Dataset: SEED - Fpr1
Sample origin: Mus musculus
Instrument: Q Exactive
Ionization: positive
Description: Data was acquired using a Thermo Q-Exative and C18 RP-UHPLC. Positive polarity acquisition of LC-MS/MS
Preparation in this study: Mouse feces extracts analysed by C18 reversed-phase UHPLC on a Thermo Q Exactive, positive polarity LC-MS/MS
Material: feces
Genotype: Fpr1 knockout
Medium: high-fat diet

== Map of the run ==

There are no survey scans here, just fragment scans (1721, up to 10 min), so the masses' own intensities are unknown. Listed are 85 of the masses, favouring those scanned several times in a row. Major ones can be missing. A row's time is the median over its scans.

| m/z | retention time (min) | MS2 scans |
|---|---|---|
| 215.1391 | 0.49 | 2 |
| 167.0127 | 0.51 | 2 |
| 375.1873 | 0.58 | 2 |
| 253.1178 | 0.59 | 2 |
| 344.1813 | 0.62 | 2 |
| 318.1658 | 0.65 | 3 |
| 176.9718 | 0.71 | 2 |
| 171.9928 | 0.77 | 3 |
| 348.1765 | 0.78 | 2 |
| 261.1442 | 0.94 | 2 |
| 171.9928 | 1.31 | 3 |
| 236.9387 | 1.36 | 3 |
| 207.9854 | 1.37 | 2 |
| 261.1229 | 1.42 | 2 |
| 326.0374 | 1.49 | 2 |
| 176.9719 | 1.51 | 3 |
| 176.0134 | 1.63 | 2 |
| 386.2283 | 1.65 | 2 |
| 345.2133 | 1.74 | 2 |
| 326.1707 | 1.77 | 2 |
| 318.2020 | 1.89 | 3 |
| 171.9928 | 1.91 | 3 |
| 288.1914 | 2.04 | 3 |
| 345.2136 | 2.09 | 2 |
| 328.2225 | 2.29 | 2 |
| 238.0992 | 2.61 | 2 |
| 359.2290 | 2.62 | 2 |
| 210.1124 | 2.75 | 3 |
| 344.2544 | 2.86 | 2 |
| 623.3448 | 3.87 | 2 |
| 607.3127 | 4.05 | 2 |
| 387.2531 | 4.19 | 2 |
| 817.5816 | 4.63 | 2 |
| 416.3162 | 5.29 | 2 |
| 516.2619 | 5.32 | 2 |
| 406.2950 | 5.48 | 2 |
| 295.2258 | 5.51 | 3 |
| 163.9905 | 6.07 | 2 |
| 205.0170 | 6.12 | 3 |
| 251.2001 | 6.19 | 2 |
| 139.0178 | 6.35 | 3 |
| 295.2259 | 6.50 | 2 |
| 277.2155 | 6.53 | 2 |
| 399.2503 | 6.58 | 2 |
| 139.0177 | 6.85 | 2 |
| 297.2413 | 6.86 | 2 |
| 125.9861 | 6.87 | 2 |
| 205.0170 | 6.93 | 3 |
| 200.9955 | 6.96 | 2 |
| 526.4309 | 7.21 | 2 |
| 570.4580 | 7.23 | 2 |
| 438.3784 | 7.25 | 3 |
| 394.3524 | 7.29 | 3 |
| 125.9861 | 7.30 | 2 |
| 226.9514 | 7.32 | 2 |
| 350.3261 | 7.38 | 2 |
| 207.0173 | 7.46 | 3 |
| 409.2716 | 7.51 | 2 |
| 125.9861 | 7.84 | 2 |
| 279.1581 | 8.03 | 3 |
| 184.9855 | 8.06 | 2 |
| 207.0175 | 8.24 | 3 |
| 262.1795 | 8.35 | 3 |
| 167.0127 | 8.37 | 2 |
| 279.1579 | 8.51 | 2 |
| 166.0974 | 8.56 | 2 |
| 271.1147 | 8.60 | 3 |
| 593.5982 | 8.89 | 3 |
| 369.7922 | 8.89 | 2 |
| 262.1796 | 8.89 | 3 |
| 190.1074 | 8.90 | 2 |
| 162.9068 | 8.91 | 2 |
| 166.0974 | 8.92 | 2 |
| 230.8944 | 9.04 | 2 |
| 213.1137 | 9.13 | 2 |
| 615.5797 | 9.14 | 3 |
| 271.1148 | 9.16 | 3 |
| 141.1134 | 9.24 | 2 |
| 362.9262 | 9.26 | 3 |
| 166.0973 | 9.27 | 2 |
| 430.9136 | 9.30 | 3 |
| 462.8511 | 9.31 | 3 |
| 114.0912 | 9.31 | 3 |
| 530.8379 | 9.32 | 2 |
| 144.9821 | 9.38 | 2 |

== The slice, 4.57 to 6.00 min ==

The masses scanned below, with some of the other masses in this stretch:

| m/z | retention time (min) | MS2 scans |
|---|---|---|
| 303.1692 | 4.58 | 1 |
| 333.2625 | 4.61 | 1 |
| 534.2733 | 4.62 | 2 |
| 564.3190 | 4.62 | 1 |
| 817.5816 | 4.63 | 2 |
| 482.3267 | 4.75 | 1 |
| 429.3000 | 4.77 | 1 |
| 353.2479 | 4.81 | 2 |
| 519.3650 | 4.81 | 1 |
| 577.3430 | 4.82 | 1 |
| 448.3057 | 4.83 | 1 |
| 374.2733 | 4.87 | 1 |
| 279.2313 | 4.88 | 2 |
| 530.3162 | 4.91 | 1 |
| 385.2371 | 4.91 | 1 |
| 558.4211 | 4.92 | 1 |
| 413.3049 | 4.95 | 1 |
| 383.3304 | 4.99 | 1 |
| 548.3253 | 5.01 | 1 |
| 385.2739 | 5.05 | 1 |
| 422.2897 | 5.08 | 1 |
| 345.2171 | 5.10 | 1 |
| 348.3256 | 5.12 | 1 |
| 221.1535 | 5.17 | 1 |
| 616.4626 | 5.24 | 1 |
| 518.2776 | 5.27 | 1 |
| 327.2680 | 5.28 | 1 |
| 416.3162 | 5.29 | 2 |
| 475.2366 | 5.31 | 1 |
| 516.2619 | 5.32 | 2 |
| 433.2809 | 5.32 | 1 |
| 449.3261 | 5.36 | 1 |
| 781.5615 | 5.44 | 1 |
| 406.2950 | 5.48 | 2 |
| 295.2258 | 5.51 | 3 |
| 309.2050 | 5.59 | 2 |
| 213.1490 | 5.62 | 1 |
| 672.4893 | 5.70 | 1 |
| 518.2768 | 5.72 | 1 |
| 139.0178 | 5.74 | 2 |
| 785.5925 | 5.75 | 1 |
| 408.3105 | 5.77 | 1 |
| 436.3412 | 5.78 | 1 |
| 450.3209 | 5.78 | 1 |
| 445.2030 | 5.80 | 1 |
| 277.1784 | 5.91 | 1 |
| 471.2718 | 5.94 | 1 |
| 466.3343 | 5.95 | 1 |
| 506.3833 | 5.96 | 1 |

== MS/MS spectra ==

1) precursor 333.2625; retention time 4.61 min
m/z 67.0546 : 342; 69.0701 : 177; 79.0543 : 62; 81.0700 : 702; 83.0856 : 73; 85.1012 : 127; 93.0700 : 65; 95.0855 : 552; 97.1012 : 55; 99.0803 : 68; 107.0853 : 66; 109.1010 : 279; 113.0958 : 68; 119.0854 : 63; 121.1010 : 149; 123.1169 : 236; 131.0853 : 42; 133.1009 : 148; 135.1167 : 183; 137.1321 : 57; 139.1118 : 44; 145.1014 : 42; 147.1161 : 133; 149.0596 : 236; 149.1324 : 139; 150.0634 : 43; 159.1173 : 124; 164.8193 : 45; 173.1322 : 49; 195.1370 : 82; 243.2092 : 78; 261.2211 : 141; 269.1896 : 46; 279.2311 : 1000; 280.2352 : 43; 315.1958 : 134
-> Likely formula C18H36O5 ([M+H]+, ion C18H37O5+). Likely class: Fatty Acyls.
Structure candidates for C18H36O5 [M+H]+, most likely first: CCCCCC(O)C(O)CC(O)CCCCCCCCC(=O)O (in silico): 0.05; 9,10,13-trihydroxystearic acid, CCCCCC(O)CCC(O)C(O)CCCCCCCC(=O)O: 0.04; 9,12,13-trihydroxyoctadecanoic acid, CCCCCC(O)C(O)CCC(O)CCCCCCCC(=O)O (in silico): 0.03; none of these: 0.88
Peak formulas, by exact mass: m/z 67.0546 C5H7+; m/z 69.0701 C5H9+; m/z 79.0543 C6H7+; m/z 81.0700 C6H9+; m/z 83.0856 C6H11+; m/z 85.1012 C6H13+; m/z 93.0700 C7H9+; m/z 95.0855 C7H11+; m/z 97.1012 C7H13+; m/z 99.0803 C6H11O+; m/z 107.0853 C8H11+; m/z 109.1010 C8H13+; m/z 113.0958 C7H13O+; m/z 119.0854 C9H11+; m/z 121.1010 C9H13+; m/z 123.1169 C9H15+; m/z 131.0853 C10H11+; m/z 133.1009 C10H13+; m/z 135.1167 C10H15+; m/z 137.1321 C10H17+; m/z 139.1118 C9H15O+; m/z 145.1014 C11H13+; m/z 147.1161 C11H15+; m/z 149.1324 C11H17+; m/z 159.1173 C12H15+; m/z 173.1322 C13H17+; m/z 261.2211 C18H29O+; m/z 279.2311 C18H31O2+ loss of 3 H2O

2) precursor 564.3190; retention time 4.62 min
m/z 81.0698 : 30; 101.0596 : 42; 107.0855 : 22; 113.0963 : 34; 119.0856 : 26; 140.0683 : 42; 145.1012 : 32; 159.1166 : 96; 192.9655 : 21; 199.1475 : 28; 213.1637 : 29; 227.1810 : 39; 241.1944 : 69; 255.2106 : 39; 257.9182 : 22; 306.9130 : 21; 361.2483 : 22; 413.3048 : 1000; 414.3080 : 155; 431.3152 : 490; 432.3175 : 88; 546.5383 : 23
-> Likely formula C27H46O9S ([M+NH4]+, ion C27H50NO9S+).

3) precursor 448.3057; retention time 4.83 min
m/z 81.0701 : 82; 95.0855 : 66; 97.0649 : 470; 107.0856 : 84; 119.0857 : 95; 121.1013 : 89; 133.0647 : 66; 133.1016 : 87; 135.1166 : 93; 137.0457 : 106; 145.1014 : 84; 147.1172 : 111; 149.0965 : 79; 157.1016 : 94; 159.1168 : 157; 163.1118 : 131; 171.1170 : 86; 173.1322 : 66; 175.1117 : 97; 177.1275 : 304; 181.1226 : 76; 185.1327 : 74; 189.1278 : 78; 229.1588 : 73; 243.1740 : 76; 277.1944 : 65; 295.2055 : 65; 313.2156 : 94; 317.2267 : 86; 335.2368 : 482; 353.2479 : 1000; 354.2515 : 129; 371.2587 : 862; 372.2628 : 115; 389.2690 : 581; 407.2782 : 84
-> Likely formula C26H38O5 ([M+NH4]+, ion C26H42NO5+). Likely class: Steroids and steroid derivatives.
Peak formulas, by exact mass: m/z 81.0701 C6H9+; m/z 95.0855 C7H11+; m/z 97.0649 C6H9O+; m/z 107.0856 C8H11+; m/z 119.0857 C9H11+; m/z 121.1013 C9H13+; m/z 133.0647 C9H9O+; m/z 133.1016 C10H13+; m/z 135.1166 C10H15+; m/z 145.1014 C11H13+; m/z 147.1172 C11H15+; m/z 149.0965 C10H13O+; m/z 157.1016 C12H13+; m/z 159.1168 C12H15+; m/z 163.1118 C11H15O+; m/z 171.1170 C13H15+; m/z 173.1322 C13H17+; m/z 175.1117 C12H15O+; m/z 177.1275 C12H17O+; m/z 181.1226 C11H17O2+; m/z 185.1327 C14H17+; m/z 189.1278 C13H17O+; m/z 229.1588 C16H21O+; m/z 243.1740 C17H23O+; m/z 313.2156 C21H29O2+ loss of C5H13NO3; m/z 317.2267 C24H29+; m/z 335.2368 C24H31O+; m/z 353.2479 C24H33O2+; m/z 371.2587 C24H35O3+ loss of C2H7NO2; m/z 389.2690 C24H37O4+ loss of C2H5NO; m/z 407.2782 C24H39O5+ loss of C2H3N

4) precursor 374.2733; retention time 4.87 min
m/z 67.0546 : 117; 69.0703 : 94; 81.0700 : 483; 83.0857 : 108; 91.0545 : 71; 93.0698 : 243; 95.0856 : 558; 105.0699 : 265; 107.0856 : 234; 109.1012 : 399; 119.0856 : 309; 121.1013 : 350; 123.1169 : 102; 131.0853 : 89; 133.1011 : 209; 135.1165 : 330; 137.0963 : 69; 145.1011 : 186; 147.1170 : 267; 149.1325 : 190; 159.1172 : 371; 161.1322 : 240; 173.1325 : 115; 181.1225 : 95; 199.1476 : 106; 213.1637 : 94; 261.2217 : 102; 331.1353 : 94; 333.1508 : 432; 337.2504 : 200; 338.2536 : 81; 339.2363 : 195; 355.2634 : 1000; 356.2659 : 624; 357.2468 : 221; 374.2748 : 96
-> Neutral losses: NH3 to 357.2468, H2O + NH3 to 339.2363. By mass alone: 173.1325 C13H17+, 161.1322 C12H17+, 159.1172 C12H15+, 149.1325 C11H17+, 147.1170 C11H15+, 145.1011 C11H13+, 137.0963 C9H13O+, 135.1165 C10H15+, 133.1011 C10H13+, 131.0853 C10H11+, 123.1169 C9H15+, 121.1013 C9H13+, 119.0856 C9H11+, 109.1012 C8H13+, 107.0856 C8H11+, 105.0699 C8H9+, 95.0856 C7H11+, 93.0698 C7H9+, 91.0545 C7H7+, 83.0857 C6H11+, 81.0700 C6H9+, 69.0703 C5H9+, 67.0546 C5H7+.

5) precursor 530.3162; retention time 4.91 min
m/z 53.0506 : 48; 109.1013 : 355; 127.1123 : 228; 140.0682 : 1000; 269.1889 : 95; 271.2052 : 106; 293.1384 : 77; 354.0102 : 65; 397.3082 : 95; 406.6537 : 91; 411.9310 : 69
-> By mass alone: 127.1123 C8H15O+, 109.1013 C8H13+.

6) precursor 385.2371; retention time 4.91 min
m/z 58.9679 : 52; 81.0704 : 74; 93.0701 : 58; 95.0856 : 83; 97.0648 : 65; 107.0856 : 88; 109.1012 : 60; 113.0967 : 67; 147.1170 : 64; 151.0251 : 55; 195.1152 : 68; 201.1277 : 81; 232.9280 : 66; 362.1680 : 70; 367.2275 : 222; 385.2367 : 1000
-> Ion formula probably C24H33O4+.
Peak formulas, by exact mass: m/z 81.0704 C6H9+; m/z 93.0701 C7H9+; m/z 95.0856 C7H11+; m/z 97.0648 C6H9O+; m/z 107.0856 C8H11+; m/z 109.1012 C8H13+; m/z 113.0967 C7H13O+; m/z 147.1170 C11H15+; m/z 201.1277 C14H17O+ loss of C10H16O3; m/z 367.2275 C24H31O3+ loss of H2O; m/z 385.2367 precursor

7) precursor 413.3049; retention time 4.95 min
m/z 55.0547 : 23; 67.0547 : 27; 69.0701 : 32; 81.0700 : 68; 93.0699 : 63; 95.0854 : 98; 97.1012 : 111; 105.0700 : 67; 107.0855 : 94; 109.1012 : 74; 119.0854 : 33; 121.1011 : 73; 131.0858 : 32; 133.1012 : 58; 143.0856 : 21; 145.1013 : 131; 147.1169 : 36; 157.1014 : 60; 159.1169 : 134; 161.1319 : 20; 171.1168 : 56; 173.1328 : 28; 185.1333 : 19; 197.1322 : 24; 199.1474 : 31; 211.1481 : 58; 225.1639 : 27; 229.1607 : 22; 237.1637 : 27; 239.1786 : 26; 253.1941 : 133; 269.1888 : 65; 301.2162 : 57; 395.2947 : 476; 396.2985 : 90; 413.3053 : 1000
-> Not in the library, but it fragments like 3-hydroxy-5-cholestenoic acid (CC(CCCC(C)C1CCC2C3CC=C4CC(O)CCC4(C)C3CCC12C)C(=O)O) offset by -4.0313 = -H4. Ion C27H41O3+, neutral C27H40O3. Treat the relationship as a lead only.
Peak formulas, by exact mass: m/z 81.0700 C6H9+; m/z 93.0699 C7H9+; m/z 95.0854 C7H11+; m/z 97.1012 C7H13+; m/z 105.0700 C8H9+; m/z 107.0855 C8H11+; m/z 109.1012 C8H13+; m/z 119.0854 C9H11+; m/z 121.1011 C9H13+; m/z 131.0858 C10H11+; m/z 133.1012 C10H13+; m/z 143.0856 C11H11+; m/z 145.1013 C11H13+; m/z 147.1169 C11H15+; m/z 157.1014 C12H13+; m/z 159.1169 C12H15+; m/z 161.1319 C12H17+; m/z 171.1168 C13H15+; m/z 185.1333 C14H17+; m/z 197.1322 C15H17+; m/z 199.1474 C15H19+; m/z 211.1481 C16H19+; m/z 225.1639 C17H21+ loss of C10H20O3; m/z 239.1786 C18H23+ loss of C9H18O3; m/z 253.1941 C19H25+ loss of C8H16O3; m/z 395.2947 C27H39O2+ loss of H2O; m/z 413.3053 precursor

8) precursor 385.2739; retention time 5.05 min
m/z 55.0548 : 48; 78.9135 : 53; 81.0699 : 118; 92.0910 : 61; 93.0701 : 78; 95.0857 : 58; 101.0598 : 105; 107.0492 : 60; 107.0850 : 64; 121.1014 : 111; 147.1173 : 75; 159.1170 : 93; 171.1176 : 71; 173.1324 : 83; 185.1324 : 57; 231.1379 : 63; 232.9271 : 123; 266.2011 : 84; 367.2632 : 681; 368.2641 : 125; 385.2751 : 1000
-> Ion formula C25H37O3+; adduct and structure open. Likely class: Steroids and steroid derivatives.
Peak formulas, by exact mass: m/z 55.0548 C4H7+; m/z 81.0699 C6H9+; m/z 93.0701 C7H9+; m/z 95.0857 C7H11+; m/z 101.0598 C5H9O2+; m/z 107.0492 C7H7O+; m/z 107.0850 C8H11+; m/z 121.1014 C9H13+; m/z 147.1173 C11H15+; m/z 159.1170 C12H15+; m/z 171.1176 C13H15+; m/z 173.1324 C13H17+; m/z 185.1324 C14H17+; m/z 231.1379 C15H19O2+ loss of C10H18O; m/z 367.2632 C25H35O2+ loss of H2O; m/z 385.2751 precursor

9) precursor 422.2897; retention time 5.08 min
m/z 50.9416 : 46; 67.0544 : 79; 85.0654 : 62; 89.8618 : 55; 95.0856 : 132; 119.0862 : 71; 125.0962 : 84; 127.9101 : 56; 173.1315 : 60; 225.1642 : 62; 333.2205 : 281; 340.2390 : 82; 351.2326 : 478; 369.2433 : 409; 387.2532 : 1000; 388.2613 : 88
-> Ion formula C24H40NO5+; adduct and structure open. Likely class: Steroids and steroid derivatives.
Peak formulas, by exact mass: m/z 67.0544 C5H7+; m/z 85.0654 C5H9O+; m/z 95.0856 C7H11+; m/z 119.0862 C9H11+; m/z 125.0962 C8H13O+; m/z 173.1315 C13H17+; m/z 225.1642 C17H21+; m/z 333.2205 C24H29O+; m/z 351.2326 C24H31O2+; m/z 369.2433 C24H33O3+ loss of 2 H2O + NH3; m/z 387.2532 C24H35O4+ loss of H2O + NH3

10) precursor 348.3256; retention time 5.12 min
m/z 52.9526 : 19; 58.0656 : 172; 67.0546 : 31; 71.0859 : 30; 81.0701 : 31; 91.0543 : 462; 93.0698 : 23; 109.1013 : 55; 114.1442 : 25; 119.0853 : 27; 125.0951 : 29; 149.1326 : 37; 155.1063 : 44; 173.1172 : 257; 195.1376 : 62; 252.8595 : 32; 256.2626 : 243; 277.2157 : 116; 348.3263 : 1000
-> Ion formula C23H42NO+; adduct and structure open. Likely class: Benzene and substituted derivatives.
Peak formulas, by exact mass: m/z 58.0656 C3H8N+; m/z 67.0546 C5H7+; m/z 71.0859 C5H11+; m/z 81.0701 C6H9+; m/z 91.0543 C7H7+; m/z 93.0698 C7H9+; m/z 109.1013 C8H13+; m/z 119.0853 C9H11+; m/z 125.0951 C8H13O+; m/z 149.1326 C11H17+ loss of C12H25NO; m/z 256.2626 C16H34NO+ loss of C7H8; m/z 348.3263 precursor

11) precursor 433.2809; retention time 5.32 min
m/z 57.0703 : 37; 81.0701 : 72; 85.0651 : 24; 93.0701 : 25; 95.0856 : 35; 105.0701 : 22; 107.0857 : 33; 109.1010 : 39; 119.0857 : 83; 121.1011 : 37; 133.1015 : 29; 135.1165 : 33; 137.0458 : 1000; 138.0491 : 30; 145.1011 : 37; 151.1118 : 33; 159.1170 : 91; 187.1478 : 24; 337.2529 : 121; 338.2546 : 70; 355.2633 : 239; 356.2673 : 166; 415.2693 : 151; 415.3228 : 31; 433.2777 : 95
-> Likely formula C23H36N4O4 ([M+H]+, ion C23H37N4O4+).
Peak formulas, by exact mass: m/z 81.0701 C6H9+; m/z 119.0857 C9H11+; m/z 137.0458 C5H5N4O+; m/z 159.1170 C12H15+; m/z 415.2693 C23H35N4O3+ loss of H2O; m/z 433.2777 precursor

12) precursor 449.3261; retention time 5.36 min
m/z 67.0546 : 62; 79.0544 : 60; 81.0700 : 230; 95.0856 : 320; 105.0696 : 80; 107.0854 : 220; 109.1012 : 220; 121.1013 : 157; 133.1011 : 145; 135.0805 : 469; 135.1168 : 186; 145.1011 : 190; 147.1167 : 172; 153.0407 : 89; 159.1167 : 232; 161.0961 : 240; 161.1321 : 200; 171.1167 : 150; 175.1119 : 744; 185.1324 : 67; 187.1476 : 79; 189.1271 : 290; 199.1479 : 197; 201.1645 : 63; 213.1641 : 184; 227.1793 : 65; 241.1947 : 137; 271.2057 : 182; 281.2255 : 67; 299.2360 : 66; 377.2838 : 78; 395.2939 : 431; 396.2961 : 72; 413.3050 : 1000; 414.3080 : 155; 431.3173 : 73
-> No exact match. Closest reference: cholic acid, CC(CCC(=O)O)C1CCC2C3C(O)CC4CC(O)CCC4(C)C3CC(O)C12C ([M+H-H2O]+ 391.2843), shifted by +58.0419 (+C3H6O). That gives C27H45O5+. The scaffold is a hypothesis.
Peak formulas, by exact mass: m/z 67.0546 C5H7+; m/z 79.0544 C6H7+; m/z 81.0700 C6H9+; m/z 95.0856 C7H11+; m/z 105.0696 C8H9+; m/z 107.0854 C8H11+; m/z 109.1012 C8H13+; m/z 121.1013 C9H13+; m/z 133.1011 C10H13+; m/z 135.1168 C10H15+; m/z 145.1011 C11H13+; m/z 147.1167 C11H15+; m/z 159.1167 C12H15+; m/z 161.1321 C12H17+; m/z 171.1167 C13H15+; m/z 175.1119 C12H15O+; m/z 185.1324 C14H17+; m/z 187.1476 C14H19+; m/z 189.1271 C13H17O+; m/z 199.1479 C15H19+; m/z 201.1645 C15H21+; m/z 213.1641 C16H21+; m/z 227.1793 C17H23+; m/z 241.1947 C18H25+; m/z 271.2057 C19H27O+ loss of C8H18O4; m/z 299.2360 C21H31O+ loss of C6H14O4; m/z 395.2939 C27H39O2+ loss of 3 H2O; m/z 413.3050 C27H41O3+ loss of 2 H2O

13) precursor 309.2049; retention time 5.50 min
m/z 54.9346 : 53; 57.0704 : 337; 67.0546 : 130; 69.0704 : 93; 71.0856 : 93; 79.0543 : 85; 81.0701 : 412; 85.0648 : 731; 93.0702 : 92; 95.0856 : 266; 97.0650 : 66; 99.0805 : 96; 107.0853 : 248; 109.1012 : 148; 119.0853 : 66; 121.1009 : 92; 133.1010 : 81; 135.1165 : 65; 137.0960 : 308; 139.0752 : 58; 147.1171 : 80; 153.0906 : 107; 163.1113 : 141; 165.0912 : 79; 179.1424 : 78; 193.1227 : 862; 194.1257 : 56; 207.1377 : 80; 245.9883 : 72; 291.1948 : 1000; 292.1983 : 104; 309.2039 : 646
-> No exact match. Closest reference: FA 18:3;O ([M+H]+ 295.2268), shifted by +13.9793 (+O -H2). Formula C18H28O4, [M+H]+. The scaffold is a hypothesis.
Peak formulas, by exact mass: m/z 67.0546 C5H7+; m/z 69.0704 C5H9+; m/z 71.0856 C5H11+; m/z 79.0543 C6H7+; m/z 81.0701 C6H9+; m/z 85.0648 C5H9O+; m/z 93.0702 C7H9+; m/z 95.0856 C7H11+; m/z 97.0650 C6H9O+; m/z 99.0805 C6H11O+; m/z 107.0853 C8H11+; m/z 109.1012 C8H13+; m/z 119.0853 C9H11+ loss of C9H18O4; m/z 121.1009 C9H13+ loss of C9H16O4; m/z 133.1010 C10H13+ loss of C8H16O4; m/z 135.1165 C10H15+ loss of C8H14O4; m/z 137.0960 C9H13O+ loss of C9H16O3; m/z 147.1171 C11H15+ loss of C7H14O4; m/z 163.1113 C11H15O+ loss of C7H14O3; m/z 165.0912 C10H13O2+ loss of C8H16O2; m/z 179.1424 C12H19O+ loss of C6H10O3; m/z 193.1227 C12H17O2+ loss of C6H12O2; m/z 291.1948 C18H27O3+ loss of H2O; m/z 309.2039 precursor

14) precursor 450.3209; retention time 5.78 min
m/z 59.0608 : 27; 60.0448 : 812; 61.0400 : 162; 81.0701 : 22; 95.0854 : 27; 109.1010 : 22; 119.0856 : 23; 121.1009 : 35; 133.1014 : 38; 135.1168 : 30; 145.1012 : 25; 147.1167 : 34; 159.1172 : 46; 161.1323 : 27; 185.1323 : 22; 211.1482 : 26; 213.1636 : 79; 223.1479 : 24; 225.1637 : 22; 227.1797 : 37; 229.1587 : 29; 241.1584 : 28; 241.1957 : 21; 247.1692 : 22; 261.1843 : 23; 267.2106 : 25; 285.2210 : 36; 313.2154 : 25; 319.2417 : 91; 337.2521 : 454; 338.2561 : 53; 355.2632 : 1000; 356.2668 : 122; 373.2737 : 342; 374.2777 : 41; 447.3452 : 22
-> Ion formula probably C26H44NO5+. Likely class: Steroids and steroid derivatives.
Peak formulas, by exact mass: m/z 159.1172 C12H15+; m/z 213.1636 C16H21+; m/z 319.2417 C24H31+; m/z 337.2521 C24H33O+; m/z 355.2632 C24H35O2+; m/z 373.2737 C24H37O3+ loss of C2H7NO2

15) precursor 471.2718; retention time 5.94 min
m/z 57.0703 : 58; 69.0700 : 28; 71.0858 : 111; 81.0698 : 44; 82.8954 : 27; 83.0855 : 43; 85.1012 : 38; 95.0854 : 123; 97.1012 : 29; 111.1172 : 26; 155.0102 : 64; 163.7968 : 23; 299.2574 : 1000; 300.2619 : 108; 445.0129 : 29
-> Lipid LPG 15:0 (C21H43O9P, [M+H]+); chains and positions are not fixed.
Peak formulas, by exact mass: m/z 57.0703 C4H9+; m/z 71.0858 C5H11+; m/z 81.0698 C6H9+; m/z 83.0855 C6H11+; m/z 95.0854 C7H11+; m/z 155.0102 C3H8O5P+; m/z 299.2574 C18H35O3+ loss of C3H9O6P

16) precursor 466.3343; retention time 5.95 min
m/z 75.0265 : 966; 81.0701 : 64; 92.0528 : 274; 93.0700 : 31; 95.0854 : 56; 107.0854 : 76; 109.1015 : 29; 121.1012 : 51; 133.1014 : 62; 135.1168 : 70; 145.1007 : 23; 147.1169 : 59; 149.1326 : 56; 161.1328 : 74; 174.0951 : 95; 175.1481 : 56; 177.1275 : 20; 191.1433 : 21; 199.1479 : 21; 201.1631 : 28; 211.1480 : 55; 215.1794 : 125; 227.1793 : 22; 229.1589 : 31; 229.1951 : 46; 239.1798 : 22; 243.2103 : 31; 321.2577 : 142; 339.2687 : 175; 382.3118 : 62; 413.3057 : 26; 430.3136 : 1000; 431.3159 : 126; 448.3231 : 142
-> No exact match. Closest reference: Met-HDCA, CSCCC(NC(=O)CCC(C)C1CCC2C3CC(O)C4CC(O)CCC4(C)C3CCC12C)C(=O)O ([M+H]+ 524.3404), shifted by -58.0055 (-C2H2O2). So [M+H]+ of C27H47NO3S. The link is tentative.
Peak formulas, by exact mass: m/z 75.0265 C3H7S+; m/z 81.0701 C6H9+; m/z 92.0528 C3H10NS+; m/z 93.0700 C7H9+; m/z 95.0854 C7H11+; m/z 107.0854 C8H11+; m/z 109.1015 C8H13+; m/z 121.1012 C9H13+; m/z 133.1014 C10H13+; m/z 135.1168 C10H15+; m/z 145.1007 C11H13+; m/z 147.1169 C11H15+; m/z 149.1326 C11H17+; m/z 161.1328 C12H17+; m/z 174.0951 C8H16NOS+; m/z 175.1481 C13H19+; m/z 177.1275 C12H17O+; m/z 191.1433 C13H19O+; m/z 199.1479 C15H19+; m/z 201.1631 C15H21+; m/z 211.1480 C16H19+; m/z 215.1794 C16H23+; m/z 227.1793 C17H23+; m/z 229.1589 C16H21O+; m/z 239.1798 C18H23+; m/z 321.2577 C24H33+; m/z 339.2687 C24H35O+; m/z 382.3118 C26H40NO+; m/z 430.3136 C27H44NOS+ loss of 2 H2O; m/z 448.3231 C27H46NO2S+ loss of H2O

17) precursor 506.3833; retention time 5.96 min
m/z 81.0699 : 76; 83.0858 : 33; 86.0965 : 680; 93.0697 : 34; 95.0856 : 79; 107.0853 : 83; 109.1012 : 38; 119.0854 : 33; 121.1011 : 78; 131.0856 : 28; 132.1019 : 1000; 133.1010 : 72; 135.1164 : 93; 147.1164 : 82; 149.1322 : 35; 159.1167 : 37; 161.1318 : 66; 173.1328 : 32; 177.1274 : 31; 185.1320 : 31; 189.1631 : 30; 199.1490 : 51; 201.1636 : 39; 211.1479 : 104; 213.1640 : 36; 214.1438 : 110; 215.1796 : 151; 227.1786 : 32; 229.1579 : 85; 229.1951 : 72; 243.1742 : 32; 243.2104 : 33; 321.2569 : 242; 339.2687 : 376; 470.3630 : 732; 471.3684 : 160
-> Likely formula C30H51NO5 ([M+H]+, ion C30H52NO5+). Likely class: Steroids and steroid derivatives.
Structure candidates for C30H51NO5 [M+H]+, most likely first: leucinodeoxycholic acid, CC(C)CC(NC(=O)CCC(C)C1CCC2C3CCC4CC(O)CCC4(C)C3CC(O)C12C)C(=O)O: 0.49; Ile-DCA, CCC(C)C(NC(=O)CCC(C)C1CCC2C3CCC4CC(O)CCC4(C)C3CC(O)C12C)C(=O)O: 0.11; Leucine conjugated chenodeoxycholic acid, CC(C)CC(NC(=O)CCC(C)C1CCC2C3C(O)CC4CC(O)CCC4(C)C3CCC12C)C(=O)O: 0.03; none of these: 0.37
Peak formulas, by exact mass: m/z 81.0699 C6H9+; m/z 86.0965 C5H12N+; m/z 95.0856 C7H11+; m/z 107.0853 C8H11+; m/z 121.1011 C9H13+; m/z 132.1019 C6H14NO2+; m/z 133.1010 C10H13+; m/z 135.1164 C10H15+; m/z 147.1164 C11H15+; m/z 161.1318 C12H17+; m/z 199.1490 C15H19+; m/z 211.1479 C16H19+; m/z 214.1438 C11H20NO3+; m/z 215.1796 C16H23+; m/z 229.1579 C16H21O+; m/z 229.1951 C17H25+; m/z 470.3630 C30H48NO3+ loss of 2 H2O

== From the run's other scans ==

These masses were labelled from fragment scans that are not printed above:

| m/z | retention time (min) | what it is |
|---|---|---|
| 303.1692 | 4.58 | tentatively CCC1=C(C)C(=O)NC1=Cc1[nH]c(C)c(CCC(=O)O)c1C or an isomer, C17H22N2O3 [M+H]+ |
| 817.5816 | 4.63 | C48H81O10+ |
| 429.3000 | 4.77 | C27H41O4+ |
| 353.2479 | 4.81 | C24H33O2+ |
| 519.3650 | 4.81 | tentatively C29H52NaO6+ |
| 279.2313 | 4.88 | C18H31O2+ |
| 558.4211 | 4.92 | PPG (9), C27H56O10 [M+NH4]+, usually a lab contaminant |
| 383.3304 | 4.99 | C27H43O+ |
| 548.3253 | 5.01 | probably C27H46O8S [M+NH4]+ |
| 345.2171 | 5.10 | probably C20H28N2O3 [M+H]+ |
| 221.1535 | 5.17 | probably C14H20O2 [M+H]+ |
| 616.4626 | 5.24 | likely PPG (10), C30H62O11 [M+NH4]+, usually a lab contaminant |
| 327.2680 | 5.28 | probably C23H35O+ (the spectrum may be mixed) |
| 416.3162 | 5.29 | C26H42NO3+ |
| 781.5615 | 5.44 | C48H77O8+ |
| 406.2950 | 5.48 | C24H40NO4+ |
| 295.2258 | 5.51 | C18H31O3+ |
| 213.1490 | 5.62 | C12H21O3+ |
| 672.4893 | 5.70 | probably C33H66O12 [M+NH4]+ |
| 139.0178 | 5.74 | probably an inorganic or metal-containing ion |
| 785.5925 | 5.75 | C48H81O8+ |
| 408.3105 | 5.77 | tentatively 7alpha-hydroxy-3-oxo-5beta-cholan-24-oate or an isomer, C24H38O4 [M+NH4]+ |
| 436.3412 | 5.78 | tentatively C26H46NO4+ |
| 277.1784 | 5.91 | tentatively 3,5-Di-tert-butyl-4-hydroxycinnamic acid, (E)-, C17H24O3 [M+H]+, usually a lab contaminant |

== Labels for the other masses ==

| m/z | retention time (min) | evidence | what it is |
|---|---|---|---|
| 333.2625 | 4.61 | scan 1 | probably C18H36O5 [M+H]+ |
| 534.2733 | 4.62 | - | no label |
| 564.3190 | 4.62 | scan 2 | probably C27H46O9S [M+NH4]+ |
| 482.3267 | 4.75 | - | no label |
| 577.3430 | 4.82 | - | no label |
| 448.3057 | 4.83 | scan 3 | probably C26H38O5 [M+NH4]+ |
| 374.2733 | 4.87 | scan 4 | no label |
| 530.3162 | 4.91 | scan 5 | no label |
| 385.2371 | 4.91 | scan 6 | tentatively C24H33O4+ |
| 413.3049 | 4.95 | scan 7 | C27H41O3+ |
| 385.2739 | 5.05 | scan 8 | C25H37O3+ |
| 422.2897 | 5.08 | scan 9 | C24H40NO5+ |
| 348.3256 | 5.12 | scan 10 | C23H42NO+ |
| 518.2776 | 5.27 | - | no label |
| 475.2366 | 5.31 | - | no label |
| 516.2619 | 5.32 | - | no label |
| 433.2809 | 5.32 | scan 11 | probably C23H36N4O4 [M+H]+ |
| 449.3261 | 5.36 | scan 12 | C27H45O5+ |
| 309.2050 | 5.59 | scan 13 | probably C18H28O4 [M+H]+ |
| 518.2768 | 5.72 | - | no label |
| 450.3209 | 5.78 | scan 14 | tentatively C26H44NO5+ |
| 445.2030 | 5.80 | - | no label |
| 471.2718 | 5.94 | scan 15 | LPG 15:0, C21H43O9P [M+H]+ |
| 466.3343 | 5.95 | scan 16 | probably C27H47NO3S [M+H]+ |
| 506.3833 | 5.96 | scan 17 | probably C30H51NO5 [M+H]+ |